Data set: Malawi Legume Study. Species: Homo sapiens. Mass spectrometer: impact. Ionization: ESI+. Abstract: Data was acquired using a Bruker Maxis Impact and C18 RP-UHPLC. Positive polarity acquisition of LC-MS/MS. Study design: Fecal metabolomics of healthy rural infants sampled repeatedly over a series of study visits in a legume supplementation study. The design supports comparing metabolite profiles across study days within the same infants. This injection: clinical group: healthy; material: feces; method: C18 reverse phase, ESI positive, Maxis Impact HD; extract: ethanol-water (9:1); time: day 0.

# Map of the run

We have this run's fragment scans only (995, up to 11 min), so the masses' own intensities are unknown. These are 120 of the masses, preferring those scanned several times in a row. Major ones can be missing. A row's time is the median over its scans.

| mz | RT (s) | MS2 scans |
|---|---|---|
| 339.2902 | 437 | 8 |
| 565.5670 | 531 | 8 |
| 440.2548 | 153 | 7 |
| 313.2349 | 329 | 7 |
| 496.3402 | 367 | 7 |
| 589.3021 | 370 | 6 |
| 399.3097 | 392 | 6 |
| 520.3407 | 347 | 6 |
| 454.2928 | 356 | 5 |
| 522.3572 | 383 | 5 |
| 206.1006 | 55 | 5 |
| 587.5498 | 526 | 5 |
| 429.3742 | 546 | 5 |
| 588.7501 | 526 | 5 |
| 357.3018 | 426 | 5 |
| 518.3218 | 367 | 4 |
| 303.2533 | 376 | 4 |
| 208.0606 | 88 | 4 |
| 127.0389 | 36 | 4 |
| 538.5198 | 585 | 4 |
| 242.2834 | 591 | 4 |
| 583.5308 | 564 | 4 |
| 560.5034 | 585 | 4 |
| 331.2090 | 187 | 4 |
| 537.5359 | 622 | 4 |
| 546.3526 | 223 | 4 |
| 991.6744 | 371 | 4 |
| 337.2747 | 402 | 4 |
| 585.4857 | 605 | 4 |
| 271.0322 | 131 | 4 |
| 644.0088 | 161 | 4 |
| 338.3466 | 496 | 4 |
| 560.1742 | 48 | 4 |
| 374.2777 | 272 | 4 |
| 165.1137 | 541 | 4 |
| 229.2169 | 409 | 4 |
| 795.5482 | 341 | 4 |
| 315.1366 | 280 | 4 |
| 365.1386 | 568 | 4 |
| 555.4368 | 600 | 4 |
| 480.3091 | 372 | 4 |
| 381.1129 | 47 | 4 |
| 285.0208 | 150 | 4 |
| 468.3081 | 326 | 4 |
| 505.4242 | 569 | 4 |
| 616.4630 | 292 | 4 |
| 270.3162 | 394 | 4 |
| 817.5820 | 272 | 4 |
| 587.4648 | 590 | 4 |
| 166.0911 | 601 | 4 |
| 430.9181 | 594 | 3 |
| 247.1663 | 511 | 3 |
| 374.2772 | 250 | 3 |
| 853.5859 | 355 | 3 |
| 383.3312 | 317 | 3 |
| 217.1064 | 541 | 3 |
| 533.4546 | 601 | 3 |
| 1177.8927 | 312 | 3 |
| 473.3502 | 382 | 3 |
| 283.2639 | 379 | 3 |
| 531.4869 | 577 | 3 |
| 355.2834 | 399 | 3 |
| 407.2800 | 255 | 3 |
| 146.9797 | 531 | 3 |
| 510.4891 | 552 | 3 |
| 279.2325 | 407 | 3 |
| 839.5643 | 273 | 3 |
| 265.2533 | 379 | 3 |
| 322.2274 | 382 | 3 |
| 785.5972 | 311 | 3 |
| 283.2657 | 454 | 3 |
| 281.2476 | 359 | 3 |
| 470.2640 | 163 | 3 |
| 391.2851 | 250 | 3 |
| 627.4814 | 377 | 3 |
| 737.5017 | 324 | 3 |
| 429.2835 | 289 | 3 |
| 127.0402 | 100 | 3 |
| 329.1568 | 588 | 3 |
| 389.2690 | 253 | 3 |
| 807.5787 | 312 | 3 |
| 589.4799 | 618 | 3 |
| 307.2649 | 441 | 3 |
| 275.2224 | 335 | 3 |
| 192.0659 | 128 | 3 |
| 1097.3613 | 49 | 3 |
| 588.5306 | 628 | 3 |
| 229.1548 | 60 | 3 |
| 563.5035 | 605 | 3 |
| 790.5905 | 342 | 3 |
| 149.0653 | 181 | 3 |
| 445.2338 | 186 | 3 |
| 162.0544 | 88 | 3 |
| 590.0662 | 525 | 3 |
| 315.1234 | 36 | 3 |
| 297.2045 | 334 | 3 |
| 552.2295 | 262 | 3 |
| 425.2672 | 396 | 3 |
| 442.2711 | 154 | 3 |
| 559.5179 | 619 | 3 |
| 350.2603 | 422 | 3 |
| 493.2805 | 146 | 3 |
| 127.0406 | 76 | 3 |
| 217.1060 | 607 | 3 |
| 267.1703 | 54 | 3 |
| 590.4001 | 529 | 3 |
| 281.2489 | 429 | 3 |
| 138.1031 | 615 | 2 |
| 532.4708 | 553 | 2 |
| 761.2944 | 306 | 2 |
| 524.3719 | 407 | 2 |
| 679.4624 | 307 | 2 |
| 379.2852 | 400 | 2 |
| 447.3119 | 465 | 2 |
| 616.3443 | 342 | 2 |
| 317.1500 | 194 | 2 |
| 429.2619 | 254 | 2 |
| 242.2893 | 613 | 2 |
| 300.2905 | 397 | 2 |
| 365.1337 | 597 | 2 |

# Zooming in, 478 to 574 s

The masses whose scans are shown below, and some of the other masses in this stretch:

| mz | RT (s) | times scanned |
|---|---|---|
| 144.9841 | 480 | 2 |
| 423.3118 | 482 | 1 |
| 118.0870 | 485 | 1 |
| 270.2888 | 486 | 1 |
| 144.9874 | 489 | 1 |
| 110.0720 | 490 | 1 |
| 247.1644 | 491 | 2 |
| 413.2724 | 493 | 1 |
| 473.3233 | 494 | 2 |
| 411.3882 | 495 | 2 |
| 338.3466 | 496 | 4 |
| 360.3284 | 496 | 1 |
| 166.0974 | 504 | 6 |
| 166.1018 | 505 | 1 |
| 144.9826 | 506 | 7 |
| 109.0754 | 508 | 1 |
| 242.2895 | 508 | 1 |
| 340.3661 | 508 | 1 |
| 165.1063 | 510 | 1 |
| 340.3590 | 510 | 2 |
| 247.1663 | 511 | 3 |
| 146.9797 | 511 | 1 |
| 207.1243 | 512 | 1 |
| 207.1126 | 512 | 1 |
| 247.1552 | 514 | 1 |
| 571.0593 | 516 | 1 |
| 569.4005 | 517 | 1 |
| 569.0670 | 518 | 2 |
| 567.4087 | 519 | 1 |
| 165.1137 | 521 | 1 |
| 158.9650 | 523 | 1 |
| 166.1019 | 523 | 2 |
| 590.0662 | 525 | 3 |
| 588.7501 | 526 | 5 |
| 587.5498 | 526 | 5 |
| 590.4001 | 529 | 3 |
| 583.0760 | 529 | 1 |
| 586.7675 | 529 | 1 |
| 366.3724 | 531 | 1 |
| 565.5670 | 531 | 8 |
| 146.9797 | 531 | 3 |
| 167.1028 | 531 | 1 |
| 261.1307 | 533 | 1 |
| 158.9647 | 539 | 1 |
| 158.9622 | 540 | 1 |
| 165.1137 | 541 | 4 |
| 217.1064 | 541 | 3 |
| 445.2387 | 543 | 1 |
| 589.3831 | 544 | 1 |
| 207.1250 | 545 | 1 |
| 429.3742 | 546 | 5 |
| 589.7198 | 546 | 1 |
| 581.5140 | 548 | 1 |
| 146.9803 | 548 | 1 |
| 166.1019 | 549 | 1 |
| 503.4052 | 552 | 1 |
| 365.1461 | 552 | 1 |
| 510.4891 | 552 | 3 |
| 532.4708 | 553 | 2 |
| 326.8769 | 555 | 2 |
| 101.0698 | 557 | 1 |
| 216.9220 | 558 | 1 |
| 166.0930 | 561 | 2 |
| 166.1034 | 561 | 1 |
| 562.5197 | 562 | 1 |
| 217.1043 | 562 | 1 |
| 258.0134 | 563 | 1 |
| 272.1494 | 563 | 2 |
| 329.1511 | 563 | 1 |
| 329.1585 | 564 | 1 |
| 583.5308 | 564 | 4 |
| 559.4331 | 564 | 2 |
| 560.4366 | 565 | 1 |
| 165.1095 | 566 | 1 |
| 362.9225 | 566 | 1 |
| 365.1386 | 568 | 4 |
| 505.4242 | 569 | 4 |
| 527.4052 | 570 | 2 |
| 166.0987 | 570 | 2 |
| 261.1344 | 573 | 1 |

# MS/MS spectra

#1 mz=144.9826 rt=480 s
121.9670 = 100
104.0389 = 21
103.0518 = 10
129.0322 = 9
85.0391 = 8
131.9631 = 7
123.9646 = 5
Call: Ion formula probably C5H2N2NaS+. This scan alone may not settle the call. Much of the strong signal is not assigned to this ion.

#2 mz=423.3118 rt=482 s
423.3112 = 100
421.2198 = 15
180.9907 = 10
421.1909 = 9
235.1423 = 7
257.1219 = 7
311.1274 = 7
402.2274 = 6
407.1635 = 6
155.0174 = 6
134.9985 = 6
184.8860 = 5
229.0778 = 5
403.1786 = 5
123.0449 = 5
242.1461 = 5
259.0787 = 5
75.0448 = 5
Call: Low-mass fragments fit 123.0449 C7H7O2+, 75.0448 C3H7O2+. No confident formula. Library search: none.

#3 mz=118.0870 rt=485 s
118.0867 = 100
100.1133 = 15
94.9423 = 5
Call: Ion formula probably C5H12NO2+.

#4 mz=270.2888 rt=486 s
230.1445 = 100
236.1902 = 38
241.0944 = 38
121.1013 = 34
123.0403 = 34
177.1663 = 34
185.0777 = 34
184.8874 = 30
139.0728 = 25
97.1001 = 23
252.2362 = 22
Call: Low-mass fragments fit 97.1001 C7H13+. No confident formula. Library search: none.

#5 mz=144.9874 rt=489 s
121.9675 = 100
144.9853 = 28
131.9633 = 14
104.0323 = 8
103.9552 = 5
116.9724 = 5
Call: Likely inorganic or metal-containing ion. Estimated probability 0.80.

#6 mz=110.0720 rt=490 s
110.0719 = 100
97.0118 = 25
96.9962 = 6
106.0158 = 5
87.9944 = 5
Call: Composition C5H8N3+; not identified further. This scan alone may not settle the call.

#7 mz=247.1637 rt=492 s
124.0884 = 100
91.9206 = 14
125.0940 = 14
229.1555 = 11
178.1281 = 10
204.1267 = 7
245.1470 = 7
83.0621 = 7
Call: Ion formula probably C11H23N2O4+. This scan alone may not settle the call. Estimated probability 0.56.
Assigned peaks: 229.1555 = C11H21N2O3+ (loss of H2O)

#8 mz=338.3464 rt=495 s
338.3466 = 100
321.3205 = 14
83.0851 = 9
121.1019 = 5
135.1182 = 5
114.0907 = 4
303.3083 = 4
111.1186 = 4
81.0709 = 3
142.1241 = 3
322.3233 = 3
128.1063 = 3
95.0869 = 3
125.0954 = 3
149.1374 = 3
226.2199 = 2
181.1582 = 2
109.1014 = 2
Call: Losses from the precursor: NH3 to 321.3205, H2O + NH3 to 303.3083. Low-mass fragments fit 121.1019 C9H13+, 109.1014 C8H13+, 83.0851 C6H11+, 81.0709 C6H9+. No confident formula. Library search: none.

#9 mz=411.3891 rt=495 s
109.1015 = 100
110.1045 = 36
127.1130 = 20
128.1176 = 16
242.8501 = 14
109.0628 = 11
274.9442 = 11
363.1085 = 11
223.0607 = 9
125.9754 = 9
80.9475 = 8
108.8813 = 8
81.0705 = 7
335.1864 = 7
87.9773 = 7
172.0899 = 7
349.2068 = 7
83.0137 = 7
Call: Low-mass fragments fit 109.1015 C8H13+, 83.0137 C4H3O2+, 81.0705 C6H9+. No confident formula. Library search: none.

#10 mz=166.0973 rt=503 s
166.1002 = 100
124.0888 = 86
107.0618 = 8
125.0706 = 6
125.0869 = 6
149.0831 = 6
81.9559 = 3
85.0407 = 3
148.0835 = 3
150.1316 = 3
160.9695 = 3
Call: Ranked ion formulas (unconfirmed): C8H12N3O+, score 0.78. The first would be C8H11N3O as [M+H]+. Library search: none.

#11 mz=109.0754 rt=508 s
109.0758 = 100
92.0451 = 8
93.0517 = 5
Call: Composition C6H9N2+; not identified further. This scan alone may not settle the call.

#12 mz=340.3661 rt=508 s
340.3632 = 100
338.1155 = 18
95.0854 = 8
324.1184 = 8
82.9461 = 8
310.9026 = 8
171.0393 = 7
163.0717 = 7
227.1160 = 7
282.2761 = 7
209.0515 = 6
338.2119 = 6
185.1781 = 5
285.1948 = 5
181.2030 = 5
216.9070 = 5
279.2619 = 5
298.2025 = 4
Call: Low-mass fragments fit 95.0854 C7H11+. No confident formula. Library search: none.

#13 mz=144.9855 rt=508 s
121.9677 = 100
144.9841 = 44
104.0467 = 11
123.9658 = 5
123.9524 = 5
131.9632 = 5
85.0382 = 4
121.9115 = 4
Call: Likely inorganic or metal-containing ion. This scan alone may not settle the call. Estimated probability 0.52.

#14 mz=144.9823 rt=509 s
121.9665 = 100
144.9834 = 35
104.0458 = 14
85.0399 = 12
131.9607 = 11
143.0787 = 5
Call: Ion formula probably C5H2N2NaS+. This scan alone may not settle the call. Much of the strong signal is not assigned to this ion.

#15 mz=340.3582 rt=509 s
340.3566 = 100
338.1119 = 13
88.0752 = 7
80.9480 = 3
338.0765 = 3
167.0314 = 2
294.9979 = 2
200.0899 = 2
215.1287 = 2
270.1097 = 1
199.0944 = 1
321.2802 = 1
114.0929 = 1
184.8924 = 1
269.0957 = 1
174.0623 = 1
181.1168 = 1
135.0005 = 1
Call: Ion formula probably C22H46NO+. This scan alone may not settle the call.

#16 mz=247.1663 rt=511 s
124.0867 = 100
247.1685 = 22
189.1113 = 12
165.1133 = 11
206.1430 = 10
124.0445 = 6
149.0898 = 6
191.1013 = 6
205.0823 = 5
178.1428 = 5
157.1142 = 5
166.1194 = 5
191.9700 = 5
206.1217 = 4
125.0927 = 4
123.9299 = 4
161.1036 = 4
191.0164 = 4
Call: Composition C12H19N6+; not identified further. This scan alone may not settle the call. Estimated probability 0.97.
Assigned peaks: 124.0867 = C6H10N3+; 165.1133 = C8H13N4+ (loss of C4H6N2); 247.1685 = C12H19N6+ (precursor)

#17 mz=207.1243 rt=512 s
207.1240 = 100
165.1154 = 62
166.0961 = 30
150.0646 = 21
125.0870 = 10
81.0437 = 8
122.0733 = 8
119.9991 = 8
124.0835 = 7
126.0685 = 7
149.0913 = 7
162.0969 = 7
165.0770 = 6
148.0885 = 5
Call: Composition C10H15N4O+; not identified further.

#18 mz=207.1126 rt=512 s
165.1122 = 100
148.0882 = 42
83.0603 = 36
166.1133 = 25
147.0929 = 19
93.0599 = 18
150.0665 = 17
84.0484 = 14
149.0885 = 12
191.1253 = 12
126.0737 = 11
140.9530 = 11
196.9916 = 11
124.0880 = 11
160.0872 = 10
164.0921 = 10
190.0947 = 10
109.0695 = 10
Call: Ion formula probably C11H15N2O2+. Another ion of the same compound would help confirm this.

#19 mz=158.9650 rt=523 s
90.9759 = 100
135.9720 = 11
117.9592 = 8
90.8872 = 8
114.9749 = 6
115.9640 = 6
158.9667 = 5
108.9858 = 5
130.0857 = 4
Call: Likely salt cluster ion. Estimated probability 0.80.

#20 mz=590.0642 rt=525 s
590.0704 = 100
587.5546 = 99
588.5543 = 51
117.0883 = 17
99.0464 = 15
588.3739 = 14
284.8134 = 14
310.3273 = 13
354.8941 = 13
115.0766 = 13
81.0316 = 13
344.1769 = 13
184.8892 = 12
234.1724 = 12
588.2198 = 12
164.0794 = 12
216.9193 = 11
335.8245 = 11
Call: Likely inorganic or metal-containing ion. This scan alone may not settle the call. Estimated probability 0.78.

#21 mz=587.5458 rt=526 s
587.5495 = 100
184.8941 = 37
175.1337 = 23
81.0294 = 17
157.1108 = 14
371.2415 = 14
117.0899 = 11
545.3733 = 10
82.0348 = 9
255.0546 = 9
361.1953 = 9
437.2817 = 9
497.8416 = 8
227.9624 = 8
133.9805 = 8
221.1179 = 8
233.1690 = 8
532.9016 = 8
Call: Ion formula probably C36H72N2NaO2+. Another ion of the same compound would help confirm this.

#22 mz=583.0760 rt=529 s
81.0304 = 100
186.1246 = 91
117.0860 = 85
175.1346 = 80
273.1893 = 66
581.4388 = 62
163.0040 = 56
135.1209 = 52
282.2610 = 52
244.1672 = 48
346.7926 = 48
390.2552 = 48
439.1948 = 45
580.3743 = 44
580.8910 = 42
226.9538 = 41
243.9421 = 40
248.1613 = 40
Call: Likely inorganic or metal-containing ion. This scan alone may not settle the call. Estimated probability 0.73.

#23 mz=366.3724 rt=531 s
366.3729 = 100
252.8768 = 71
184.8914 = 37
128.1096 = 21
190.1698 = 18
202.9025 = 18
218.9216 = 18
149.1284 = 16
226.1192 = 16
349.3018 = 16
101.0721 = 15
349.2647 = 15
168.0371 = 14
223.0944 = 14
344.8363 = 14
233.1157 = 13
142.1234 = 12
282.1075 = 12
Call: Ion formula probably C24H48NO+. This scan alone may not settle the call.

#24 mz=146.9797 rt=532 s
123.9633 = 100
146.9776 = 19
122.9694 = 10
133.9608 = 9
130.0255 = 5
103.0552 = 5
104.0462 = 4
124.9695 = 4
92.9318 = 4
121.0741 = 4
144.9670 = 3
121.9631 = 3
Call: Likely inorganic or metal-containing ion. Estimated probability 0.80.

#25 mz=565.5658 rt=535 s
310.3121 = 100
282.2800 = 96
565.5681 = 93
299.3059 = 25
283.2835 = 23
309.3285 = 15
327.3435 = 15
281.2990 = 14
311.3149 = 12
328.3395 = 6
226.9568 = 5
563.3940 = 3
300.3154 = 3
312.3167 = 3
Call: Likely N-[2-(hexadecanoylamino)ethyl]octadecanamide, CCCCCCCCCCCCCCCCCC(=O)NCCNC(=O)CCCCCCCCCCCCCCC or a close isomer (C36H72N2O2, [M+H]+). Estimated probability 0.74. Likely class: Fatty Acyls. This scan alone may not settle the call.
Assigned peaks: 282.2800 = C18H36NO+; 299.3059 = C18H39N2O+; 309.3285 = C20H41N2+; 310.3121 = C20H40NO+; 565.5681 = C36H73N2O2+ (precursor)

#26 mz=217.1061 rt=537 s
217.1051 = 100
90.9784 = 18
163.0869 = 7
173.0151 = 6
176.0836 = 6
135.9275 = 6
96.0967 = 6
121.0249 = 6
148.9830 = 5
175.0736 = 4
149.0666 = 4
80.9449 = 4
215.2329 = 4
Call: Likely inorganic or metal-containing ion. This scan alone may not settle the call. Estimated probability 0.65.

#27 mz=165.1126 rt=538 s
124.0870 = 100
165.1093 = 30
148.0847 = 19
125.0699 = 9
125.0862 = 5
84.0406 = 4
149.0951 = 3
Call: Ion formula probably C8H13N4+. This scan alone may not settle the call. Estimated probability 0.80.
Assigned peaks: 124.0870 = C6H10N3+ (loss of C2H3N)

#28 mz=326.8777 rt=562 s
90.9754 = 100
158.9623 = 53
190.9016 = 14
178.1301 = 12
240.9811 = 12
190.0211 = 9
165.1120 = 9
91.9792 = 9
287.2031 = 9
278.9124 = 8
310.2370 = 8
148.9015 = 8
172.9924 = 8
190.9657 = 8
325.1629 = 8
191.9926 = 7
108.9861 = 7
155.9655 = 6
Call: Reads as salt cluster ion (C2H4O4Cl2F3Na3K+). This scan alone may not settle the call. Estimated probability 0.93.

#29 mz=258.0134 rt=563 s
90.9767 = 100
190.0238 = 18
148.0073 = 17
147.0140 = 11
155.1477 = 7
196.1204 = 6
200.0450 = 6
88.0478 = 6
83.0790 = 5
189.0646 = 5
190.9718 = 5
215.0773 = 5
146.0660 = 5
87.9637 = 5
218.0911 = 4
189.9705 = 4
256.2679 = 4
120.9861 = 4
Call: Likely inorganic or metal-containing ion. This scan alone may not settle the call. Estimated probability 0.54.

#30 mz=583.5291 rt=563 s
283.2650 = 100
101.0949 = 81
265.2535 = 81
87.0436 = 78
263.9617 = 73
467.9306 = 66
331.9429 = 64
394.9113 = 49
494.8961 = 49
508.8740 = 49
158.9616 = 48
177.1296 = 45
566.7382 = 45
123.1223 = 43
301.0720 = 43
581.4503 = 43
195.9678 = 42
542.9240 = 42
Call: Ion formula probably C36H71O5+.

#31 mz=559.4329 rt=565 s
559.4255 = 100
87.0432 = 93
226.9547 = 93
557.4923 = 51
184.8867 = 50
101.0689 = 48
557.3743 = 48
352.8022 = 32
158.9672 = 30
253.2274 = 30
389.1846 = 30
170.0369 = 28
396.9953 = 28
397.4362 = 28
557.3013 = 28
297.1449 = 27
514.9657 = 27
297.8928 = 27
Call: Ion formula probably C35H59O5+. This scan alone may not settle the call.

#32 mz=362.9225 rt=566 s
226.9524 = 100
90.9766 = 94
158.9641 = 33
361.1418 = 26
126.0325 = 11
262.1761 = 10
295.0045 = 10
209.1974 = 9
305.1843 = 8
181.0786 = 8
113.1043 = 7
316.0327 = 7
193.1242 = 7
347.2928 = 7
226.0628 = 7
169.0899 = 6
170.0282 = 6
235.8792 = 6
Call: Likely inorganic or metal-containing ion. Estimated probability 0.80.

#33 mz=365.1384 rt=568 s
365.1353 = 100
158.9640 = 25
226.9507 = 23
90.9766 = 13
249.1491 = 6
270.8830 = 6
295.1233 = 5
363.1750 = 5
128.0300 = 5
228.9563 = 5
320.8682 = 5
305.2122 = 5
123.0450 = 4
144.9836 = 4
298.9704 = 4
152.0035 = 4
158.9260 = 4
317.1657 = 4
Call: Ion formula probably C20H22NaO5+. This scan alone may not settle the call.

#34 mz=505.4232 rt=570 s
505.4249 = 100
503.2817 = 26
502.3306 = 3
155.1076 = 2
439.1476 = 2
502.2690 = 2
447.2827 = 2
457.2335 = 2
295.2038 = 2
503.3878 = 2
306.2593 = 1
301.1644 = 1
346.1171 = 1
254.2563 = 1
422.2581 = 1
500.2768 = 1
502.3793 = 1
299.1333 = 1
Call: Composition C30H58NaO4+; not identified further. Another ion of the same compound would help confirm this.

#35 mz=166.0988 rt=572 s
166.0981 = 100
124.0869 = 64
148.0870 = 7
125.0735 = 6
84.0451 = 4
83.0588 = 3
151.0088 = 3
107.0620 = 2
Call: Ion C8H12N3O+, likely [M+H]+ of C8H11N3O; structure open. This scan alone may not settle the call. Estimated probability 0.80.
Assigned peaks: 84.0451 = C4H6NO+ (loss of C4H6N2); 124.0869 = C6H10N3+ (loss of C2H2O); 148.0870 = C8H10N3+ (loss of H2O); 166.0981 = C8H12N3O+ (precursor)

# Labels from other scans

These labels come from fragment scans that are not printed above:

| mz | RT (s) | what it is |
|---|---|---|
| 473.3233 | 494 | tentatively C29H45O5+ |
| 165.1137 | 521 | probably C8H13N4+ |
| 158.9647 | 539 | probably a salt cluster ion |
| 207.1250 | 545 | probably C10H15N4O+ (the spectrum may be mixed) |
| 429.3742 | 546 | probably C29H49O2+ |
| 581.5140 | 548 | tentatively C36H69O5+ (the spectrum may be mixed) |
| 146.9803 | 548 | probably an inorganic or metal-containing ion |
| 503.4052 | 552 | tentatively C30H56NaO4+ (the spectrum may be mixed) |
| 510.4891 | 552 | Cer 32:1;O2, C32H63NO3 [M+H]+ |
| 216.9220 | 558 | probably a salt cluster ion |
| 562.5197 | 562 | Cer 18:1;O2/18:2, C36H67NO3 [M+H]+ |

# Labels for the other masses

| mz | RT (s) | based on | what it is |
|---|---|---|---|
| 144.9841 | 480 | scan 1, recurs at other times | tentatively C5H2N2NaS+ (the spectrum may be mixed) (perhaps background, or a peak's tail) |
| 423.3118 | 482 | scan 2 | unassigned |
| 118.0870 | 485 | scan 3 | tentatively C5H12NO2+ |
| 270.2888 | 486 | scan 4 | unassigned |
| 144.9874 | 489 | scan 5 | probably an inorganic or metal-containing ion |
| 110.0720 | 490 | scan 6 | probably C5H8N3+ |
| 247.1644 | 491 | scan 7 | tentatively C11H23N2O4+ |
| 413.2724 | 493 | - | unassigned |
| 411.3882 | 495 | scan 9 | unassigned |
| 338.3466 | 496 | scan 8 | unassigned |
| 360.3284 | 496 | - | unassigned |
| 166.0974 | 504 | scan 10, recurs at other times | unassigned (perhaps background, or a peak's tail) |
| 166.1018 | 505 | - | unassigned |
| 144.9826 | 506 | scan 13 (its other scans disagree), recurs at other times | probably an inorganic or metal-containing ion (perhaps background, or a peak's tail) |
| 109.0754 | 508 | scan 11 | probably C6H9N2+ |
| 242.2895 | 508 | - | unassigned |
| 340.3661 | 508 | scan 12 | unassigned |
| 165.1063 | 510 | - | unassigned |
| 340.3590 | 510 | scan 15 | tentatively C22H46NO+ |
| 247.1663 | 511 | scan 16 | probably C12H19N6+ |
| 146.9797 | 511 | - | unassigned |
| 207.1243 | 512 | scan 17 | probably C10H15N4O+ |
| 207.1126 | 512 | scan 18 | tentatively C11H15N2O2+ |
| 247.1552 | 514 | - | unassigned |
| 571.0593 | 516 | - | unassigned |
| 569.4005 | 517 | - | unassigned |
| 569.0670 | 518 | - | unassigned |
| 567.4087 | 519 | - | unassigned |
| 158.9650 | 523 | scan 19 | probably a salt cluster ion |
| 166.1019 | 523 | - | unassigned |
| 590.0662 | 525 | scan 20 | probably an inorganic or metal-containing ion |
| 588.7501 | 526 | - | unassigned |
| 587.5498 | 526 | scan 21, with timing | probably [M+Na]+ of the molecule that gives 565.5670 (likely N-[2-(hexadecanoylamino)ethyl]octadecanamide or an isomer), usually a lab contaminant |
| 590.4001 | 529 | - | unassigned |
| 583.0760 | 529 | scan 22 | probably an inorganic or metal-containing ion |
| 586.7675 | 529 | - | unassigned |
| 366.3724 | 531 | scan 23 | tentatively C24H48NO+ |
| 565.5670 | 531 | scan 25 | likely N-[2-(hexadecanoylamino)ethyl]octadecanamide or an isomer, C36H72N2O2 [M+H]+, usually a lab contaminant |
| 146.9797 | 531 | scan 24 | probably an inorganic or metal-containing ion |
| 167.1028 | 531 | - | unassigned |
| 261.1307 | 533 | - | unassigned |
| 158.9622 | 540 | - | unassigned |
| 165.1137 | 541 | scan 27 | tentatively C8H13N4+ |
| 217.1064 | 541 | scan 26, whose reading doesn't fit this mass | unassigned |
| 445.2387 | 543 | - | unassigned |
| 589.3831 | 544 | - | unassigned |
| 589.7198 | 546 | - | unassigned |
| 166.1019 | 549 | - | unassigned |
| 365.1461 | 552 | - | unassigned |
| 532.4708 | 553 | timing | probably [M+Na]+ of the molecule that gives 510.4891 (Cer 32:1;O2) |
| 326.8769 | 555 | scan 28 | probably a salt cluster ion |
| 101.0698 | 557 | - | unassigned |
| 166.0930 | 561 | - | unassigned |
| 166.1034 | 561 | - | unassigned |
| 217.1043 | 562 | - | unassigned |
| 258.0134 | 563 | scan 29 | probably an inorganic or metal-containing ion |
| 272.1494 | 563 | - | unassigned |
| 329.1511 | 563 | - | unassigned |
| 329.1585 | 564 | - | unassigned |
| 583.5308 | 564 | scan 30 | tentatively C36H71O5+ |
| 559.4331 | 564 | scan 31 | tentatively C35H59O5+ |
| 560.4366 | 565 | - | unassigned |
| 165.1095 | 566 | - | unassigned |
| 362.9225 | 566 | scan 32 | probably an inorganic or metal-containing ion |
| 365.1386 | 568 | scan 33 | tentatively C20H22NaO5+ |
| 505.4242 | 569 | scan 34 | probably C30H58NaO4+ |
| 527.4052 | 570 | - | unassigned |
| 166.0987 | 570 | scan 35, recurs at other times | probably C8H11N3O [M+H]+ (perhaps background, or a peak's tail) |
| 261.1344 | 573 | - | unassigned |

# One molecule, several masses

- At 531 s, 2 masses probably come from one molecule, likely N-[2-(hexadecanoylamino)ethyl]octadecanamide or an isomer (C36H72N2O2), usually a lab contaminant: 565.5670 [M+H]+ and 587.5498 [M+Na]+.
- At 552 s, 2 masses probably come from one molecule, Cer 32:1;O2 (C32H63NO3): 510.4891 [M+H]+ and 532.4708 [M+Na]+.